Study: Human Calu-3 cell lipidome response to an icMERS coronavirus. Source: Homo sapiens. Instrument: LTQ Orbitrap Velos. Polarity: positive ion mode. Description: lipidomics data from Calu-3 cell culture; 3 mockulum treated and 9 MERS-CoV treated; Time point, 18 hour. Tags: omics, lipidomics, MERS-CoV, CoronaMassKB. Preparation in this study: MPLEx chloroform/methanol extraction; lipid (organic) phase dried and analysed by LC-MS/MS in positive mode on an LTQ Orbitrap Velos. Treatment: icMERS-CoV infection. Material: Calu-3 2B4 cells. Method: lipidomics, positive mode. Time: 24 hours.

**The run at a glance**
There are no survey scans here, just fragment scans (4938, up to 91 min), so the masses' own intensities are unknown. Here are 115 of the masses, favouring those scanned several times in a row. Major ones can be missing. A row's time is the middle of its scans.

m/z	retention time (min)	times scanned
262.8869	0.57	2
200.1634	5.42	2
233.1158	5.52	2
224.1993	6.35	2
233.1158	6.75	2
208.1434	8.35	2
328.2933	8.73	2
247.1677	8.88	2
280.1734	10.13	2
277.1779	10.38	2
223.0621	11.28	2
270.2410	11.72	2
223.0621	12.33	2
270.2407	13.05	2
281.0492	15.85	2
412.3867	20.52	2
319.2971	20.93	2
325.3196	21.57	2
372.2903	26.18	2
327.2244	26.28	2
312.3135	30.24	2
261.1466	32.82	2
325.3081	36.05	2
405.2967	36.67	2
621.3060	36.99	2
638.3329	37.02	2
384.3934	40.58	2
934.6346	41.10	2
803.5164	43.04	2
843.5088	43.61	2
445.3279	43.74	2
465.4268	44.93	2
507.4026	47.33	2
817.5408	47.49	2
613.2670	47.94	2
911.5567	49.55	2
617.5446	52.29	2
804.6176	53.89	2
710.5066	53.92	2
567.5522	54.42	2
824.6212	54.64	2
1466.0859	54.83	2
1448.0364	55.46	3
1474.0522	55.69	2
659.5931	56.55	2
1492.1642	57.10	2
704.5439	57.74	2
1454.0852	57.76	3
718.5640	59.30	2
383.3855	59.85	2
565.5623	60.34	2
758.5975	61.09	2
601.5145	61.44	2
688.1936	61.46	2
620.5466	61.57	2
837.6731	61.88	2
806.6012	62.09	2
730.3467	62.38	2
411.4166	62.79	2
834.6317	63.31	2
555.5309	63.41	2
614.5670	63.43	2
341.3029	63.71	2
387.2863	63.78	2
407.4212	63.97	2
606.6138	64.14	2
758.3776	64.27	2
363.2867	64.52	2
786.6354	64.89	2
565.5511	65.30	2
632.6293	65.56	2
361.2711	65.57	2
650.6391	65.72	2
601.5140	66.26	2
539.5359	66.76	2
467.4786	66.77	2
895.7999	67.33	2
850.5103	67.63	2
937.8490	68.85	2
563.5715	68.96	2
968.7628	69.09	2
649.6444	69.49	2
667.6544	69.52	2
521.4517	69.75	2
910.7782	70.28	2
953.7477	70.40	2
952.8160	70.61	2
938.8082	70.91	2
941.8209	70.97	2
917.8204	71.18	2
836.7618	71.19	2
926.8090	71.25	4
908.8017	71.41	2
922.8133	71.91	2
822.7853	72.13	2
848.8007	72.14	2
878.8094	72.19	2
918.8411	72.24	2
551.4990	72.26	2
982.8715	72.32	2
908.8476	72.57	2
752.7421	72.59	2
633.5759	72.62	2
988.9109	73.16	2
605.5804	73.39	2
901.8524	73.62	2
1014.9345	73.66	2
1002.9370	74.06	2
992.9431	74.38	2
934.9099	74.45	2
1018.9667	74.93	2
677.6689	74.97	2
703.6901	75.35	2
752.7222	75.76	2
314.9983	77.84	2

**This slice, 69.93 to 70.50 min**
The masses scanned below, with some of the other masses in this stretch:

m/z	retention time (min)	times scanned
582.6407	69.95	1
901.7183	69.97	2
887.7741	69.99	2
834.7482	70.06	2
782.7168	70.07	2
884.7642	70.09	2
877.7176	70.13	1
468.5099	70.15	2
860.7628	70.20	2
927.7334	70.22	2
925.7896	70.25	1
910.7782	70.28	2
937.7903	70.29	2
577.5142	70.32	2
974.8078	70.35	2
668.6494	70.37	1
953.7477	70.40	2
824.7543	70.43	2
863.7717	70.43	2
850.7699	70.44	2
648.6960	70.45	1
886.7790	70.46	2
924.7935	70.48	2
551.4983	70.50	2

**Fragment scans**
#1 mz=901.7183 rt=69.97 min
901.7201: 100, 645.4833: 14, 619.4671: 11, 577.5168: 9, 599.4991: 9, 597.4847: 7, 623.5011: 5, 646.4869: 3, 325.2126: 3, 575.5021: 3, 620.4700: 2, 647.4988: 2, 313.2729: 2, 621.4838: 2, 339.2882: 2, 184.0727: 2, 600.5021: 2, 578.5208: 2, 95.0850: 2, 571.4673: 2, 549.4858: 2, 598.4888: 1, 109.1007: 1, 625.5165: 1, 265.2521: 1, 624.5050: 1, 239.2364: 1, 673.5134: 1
Fragment formulas: 645.4833 C41H66NaO4+, 619.4671 C39H64NaO4+, 575.5021 C37H67O4+, 339.2882 C21H39O3+, 325.2126 C20H30NaO2+, 313.2729 C19H37O3+. Tentative composition C57H98NaO6+.

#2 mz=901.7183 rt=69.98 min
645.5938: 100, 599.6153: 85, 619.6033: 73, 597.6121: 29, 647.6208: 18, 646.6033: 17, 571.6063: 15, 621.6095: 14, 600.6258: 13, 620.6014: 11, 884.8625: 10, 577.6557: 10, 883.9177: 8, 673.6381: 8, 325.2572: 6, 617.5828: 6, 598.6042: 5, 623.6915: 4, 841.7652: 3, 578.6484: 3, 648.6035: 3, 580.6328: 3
The ion is C57H98NaO6+. This scan alone may not settle the call.

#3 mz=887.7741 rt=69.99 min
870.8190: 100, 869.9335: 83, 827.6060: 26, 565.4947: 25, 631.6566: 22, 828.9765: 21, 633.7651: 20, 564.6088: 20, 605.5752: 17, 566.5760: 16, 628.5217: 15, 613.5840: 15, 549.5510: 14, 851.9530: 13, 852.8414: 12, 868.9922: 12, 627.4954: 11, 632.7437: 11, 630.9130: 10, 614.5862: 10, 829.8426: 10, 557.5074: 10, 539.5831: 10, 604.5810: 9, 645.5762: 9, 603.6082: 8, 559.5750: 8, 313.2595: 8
Tentative composition C55H103N2O6+. Another ion of the same compound would help confirm this.

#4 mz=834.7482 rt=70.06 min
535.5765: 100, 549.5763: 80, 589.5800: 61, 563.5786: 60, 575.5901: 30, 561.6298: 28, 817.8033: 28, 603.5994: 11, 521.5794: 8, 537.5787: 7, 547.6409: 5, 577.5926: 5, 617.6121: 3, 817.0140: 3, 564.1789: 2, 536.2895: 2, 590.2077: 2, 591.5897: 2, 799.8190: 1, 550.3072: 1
Tentative composition C52H100NO6+. This scan alone may not settle the call.

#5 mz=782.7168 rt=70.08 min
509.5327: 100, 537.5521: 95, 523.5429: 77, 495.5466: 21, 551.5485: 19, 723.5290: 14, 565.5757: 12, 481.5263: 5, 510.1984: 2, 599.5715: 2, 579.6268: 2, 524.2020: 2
Fragment formulas: 523.5429 C35H71O2+, 495.5466 C34H71O+. Tentative composition C48H96NO6+.

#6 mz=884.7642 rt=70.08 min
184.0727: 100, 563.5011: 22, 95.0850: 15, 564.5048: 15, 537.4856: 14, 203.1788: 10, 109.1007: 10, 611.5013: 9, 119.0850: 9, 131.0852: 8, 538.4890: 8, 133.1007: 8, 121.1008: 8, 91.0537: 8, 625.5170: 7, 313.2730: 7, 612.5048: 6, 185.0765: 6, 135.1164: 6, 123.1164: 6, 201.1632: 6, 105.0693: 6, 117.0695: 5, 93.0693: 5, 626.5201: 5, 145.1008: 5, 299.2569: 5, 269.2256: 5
By mass alone: 133.1007 C10H13+, 131.0852 C10H11+, 119.0850 C9H11+, 109.1007 C8H13+, 95.0850 C7H11+.

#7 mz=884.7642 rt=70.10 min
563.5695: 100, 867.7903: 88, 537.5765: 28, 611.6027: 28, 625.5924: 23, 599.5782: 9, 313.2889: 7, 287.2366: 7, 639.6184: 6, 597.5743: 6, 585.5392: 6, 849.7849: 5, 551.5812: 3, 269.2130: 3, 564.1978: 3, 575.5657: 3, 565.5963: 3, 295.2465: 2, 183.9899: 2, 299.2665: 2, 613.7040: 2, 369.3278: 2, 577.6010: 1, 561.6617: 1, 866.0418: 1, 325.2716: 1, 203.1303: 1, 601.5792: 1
The ion is C56H102NO6+. Much of the strong signal is not assigned to this ion.

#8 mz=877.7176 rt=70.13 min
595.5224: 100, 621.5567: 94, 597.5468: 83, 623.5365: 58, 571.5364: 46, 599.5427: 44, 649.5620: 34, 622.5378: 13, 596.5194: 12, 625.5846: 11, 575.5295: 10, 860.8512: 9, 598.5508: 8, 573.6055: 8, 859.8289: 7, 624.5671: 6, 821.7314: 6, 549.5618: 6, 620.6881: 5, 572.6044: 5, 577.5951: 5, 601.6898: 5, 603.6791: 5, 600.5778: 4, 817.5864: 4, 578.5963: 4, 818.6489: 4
The ion is C55H98NaO6+. This scan alone may not settle the call.

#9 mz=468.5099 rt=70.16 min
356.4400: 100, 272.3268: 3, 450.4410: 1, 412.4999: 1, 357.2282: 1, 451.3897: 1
The ion is C31H66NO+. This scan alone may not settle the call.

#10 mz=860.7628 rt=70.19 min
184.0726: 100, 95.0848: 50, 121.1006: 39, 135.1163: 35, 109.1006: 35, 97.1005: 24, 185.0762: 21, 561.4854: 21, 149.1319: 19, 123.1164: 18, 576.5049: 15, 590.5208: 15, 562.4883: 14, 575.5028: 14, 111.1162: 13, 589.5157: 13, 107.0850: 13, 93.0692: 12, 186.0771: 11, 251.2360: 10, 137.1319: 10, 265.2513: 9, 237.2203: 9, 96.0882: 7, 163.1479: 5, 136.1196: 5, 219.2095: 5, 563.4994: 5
By mass alone: 135.1163 C10H15+, 121.1006 C9H13+, 109.1006 C8H13+, 97.1005 C7H13+, 95.0848 C7H11+.

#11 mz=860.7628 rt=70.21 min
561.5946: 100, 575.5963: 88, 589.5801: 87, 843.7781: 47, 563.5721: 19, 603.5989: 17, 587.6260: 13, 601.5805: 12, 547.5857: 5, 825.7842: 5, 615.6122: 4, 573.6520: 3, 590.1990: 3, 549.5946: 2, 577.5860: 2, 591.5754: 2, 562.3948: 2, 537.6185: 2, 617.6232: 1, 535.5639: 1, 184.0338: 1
Fragment formulas: 563.5721 C38H75O2+, 561.5946 C39H77O+. Tentative composition C54H102NO6+.

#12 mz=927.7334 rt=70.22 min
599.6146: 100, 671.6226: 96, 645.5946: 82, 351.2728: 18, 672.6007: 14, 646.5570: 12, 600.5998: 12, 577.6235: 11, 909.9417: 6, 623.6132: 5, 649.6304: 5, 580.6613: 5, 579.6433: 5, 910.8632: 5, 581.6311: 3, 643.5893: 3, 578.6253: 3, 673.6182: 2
The ion is C59H100NaO6+. This scan alone may not settle the call.

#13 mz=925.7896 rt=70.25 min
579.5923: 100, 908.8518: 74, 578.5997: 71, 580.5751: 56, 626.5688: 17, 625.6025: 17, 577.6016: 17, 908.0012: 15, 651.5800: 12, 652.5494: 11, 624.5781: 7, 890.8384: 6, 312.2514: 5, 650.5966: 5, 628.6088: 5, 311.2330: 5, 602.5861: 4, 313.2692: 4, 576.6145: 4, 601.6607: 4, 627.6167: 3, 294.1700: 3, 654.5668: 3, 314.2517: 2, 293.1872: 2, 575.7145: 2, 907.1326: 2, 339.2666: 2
Tentative composition C58H105N2O6+. Another ion of the same compound would help confirm this.

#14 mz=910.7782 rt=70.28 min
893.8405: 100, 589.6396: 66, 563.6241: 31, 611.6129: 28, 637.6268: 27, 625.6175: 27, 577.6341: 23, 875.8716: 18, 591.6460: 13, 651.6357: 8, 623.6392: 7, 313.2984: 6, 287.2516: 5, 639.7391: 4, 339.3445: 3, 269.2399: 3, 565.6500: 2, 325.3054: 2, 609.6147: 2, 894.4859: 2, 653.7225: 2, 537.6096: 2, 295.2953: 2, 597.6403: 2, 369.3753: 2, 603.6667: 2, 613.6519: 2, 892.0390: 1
Tentative composition C58H104NO6+. This scan alone may not settle the call.

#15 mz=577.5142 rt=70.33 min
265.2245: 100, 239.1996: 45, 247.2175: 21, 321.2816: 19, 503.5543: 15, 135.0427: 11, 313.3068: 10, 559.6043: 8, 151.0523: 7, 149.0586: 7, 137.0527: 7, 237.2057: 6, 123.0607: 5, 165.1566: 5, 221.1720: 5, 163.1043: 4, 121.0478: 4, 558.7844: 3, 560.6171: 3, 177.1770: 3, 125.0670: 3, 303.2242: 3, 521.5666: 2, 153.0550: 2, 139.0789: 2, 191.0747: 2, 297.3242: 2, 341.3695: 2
Tentative composition C37H69O4+.

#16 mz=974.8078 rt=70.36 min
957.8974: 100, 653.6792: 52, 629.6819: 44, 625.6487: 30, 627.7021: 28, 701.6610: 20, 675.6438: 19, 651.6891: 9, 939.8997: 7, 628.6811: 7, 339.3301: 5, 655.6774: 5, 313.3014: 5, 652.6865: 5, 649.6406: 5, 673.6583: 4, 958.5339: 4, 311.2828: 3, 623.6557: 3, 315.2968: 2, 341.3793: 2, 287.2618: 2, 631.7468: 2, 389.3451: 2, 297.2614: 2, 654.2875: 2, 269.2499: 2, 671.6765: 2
Tentative composition C63H108NO6+. Likely class: Glycerolipids.

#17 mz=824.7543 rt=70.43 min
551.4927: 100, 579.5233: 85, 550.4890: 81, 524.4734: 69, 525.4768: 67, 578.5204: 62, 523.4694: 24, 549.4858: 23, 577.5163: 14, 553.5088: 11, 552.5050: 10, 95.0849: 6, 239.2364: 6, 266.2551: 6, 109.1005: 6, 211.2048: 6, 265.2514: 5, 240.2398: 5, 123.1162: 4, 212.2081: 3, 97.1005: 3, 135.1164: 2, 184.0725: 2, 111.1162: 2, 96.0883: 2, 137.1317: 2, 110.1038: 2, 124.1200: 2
By mass alone: 109.1005 C8H13+, 95.0849 C7H11+.

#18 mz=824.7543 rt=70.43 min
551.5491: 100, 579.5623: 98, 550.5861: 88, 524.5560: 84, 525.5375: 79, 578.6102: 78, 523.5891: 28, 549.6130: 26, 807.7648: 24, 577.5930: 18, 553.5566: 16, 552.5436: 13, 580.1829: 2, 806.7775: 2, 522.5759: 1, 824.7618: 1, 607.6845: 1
Tentative composition C51H100NO6+. The selected precursor is its M+2 isotope peak.

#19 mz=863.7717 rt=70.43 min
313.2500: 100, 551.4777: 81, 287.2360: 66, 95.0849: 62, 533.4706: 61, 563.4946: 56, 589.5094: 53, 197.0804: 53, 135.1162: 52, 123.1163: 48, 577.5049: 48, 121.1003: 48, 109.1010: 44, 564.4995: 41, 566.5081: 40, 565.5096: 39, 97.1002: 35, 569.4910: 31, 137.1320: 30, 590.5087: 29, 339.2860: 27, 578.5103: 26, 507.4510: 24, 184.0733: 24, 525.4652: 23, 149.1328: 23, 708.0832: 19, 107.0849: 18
By mass alone: 135.1162 C10H15+, 123.1163 C9H15+, 121.1003 C9H13+, 109.1010 C8H13+, 95.0849 C7H11+.

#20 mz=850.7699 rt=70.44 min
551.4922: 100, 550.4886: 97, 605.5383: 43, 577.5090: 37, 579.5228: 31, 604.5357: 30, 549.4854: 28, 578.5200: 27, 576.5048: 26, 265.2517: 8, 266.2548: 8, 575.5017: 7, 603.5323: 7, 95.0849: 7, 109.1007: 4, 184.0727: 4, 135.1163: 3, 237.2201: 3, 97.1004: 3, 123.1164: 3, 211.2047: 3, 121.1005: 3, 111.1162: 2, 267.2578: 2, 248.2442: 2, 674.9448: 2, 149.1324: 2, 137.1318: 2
Tentative composition C53H102NO6+. The selected precursor is its M+2 isotope peak.

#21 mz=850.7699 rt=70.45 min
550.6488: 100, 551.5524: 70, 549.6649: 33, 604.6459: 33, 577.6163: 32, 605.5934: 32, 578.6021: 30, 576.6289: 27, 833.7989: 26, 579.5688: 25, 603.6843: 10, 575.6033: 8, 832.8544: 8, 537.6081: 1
Tentative composition C53H102NO6+. The selected precursor is its M+2 isotope peak.

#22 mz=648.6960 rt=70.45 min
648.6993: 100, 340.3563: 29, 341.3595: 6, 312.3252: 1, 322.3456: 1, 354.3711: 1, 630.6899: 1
Fragments: 340.3563 C22H46NO+, 312.3252 C20H42NO+. Tentatively N-docosyldocosanamide, CCCCCCCCCCCCCCCCCCCCCCNC(=O)CCCCCCCCCCCCCCCCCCCCC or a related isomer (C44H89NO, [M+H]+).

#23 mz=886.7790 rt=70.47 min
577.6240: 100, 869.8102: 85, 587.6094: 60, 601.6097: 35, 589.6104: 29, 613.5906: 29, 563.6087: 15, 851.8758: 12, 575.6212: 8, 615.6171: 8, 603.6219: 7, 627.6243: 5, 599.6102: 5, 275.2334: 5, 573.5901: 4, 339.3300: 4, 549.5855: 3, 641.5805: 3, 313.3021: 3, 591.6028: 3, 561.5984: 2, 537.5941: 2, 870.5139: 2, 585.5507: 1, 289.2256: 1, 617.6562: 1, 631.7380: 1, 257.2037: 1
Fragments: 613.5906 C42H77O2+, 587.6094 C41H79O+, 577.6240 C40H81O+. Tentative composition C56H104NO6+.

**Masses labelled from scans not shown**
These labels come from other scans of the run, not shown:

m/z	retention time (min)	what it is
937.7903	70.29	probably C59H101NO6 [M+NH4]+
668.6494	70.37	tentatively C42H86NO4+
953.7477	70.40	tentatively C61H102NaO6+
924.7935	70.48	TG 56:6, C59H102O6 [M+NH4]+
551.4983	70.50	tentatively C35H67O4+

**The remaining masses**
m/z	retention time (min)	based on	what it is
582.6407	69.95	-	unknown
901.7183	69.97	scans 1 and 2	tentatively C57H98NaO6+
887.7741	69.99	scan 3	tentatively C55H103N2O6+
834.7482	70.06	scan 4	tentatively C52H100NO6+
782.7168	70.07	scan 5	tentatively C48H96NO6+
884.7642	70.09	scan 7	probably C56H102NO6+ (the spectrum may be mixed)
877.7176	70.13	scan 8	probably C55H98NaO6+
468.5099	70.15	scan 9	probably C31H66NO+
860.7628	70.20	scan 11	tentatively C54H102NO6+
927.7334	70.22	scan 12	probably C59H100NaO6+
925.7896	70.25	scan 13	tentatively C58H105N2O6+
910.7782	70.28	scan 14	tentatively C58H104NO6+
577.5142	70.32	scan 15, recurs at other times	tentatively C37H69O4+ (perhaps background, or a peak's tail)
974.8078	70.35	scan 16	tentatively C63H108NO6+
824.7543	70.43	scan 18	perhaps an isotope peak of C51H100NO6+
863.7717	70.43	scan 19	unknown
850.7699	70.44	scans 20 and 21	perhaps an isotope peak of C53H102NO6+
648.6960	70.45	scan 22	tentatively N-docosyldocosanamide or an isomer, C44H89NO [M+H]+
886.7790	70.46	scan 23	tentatively C56H104NO6+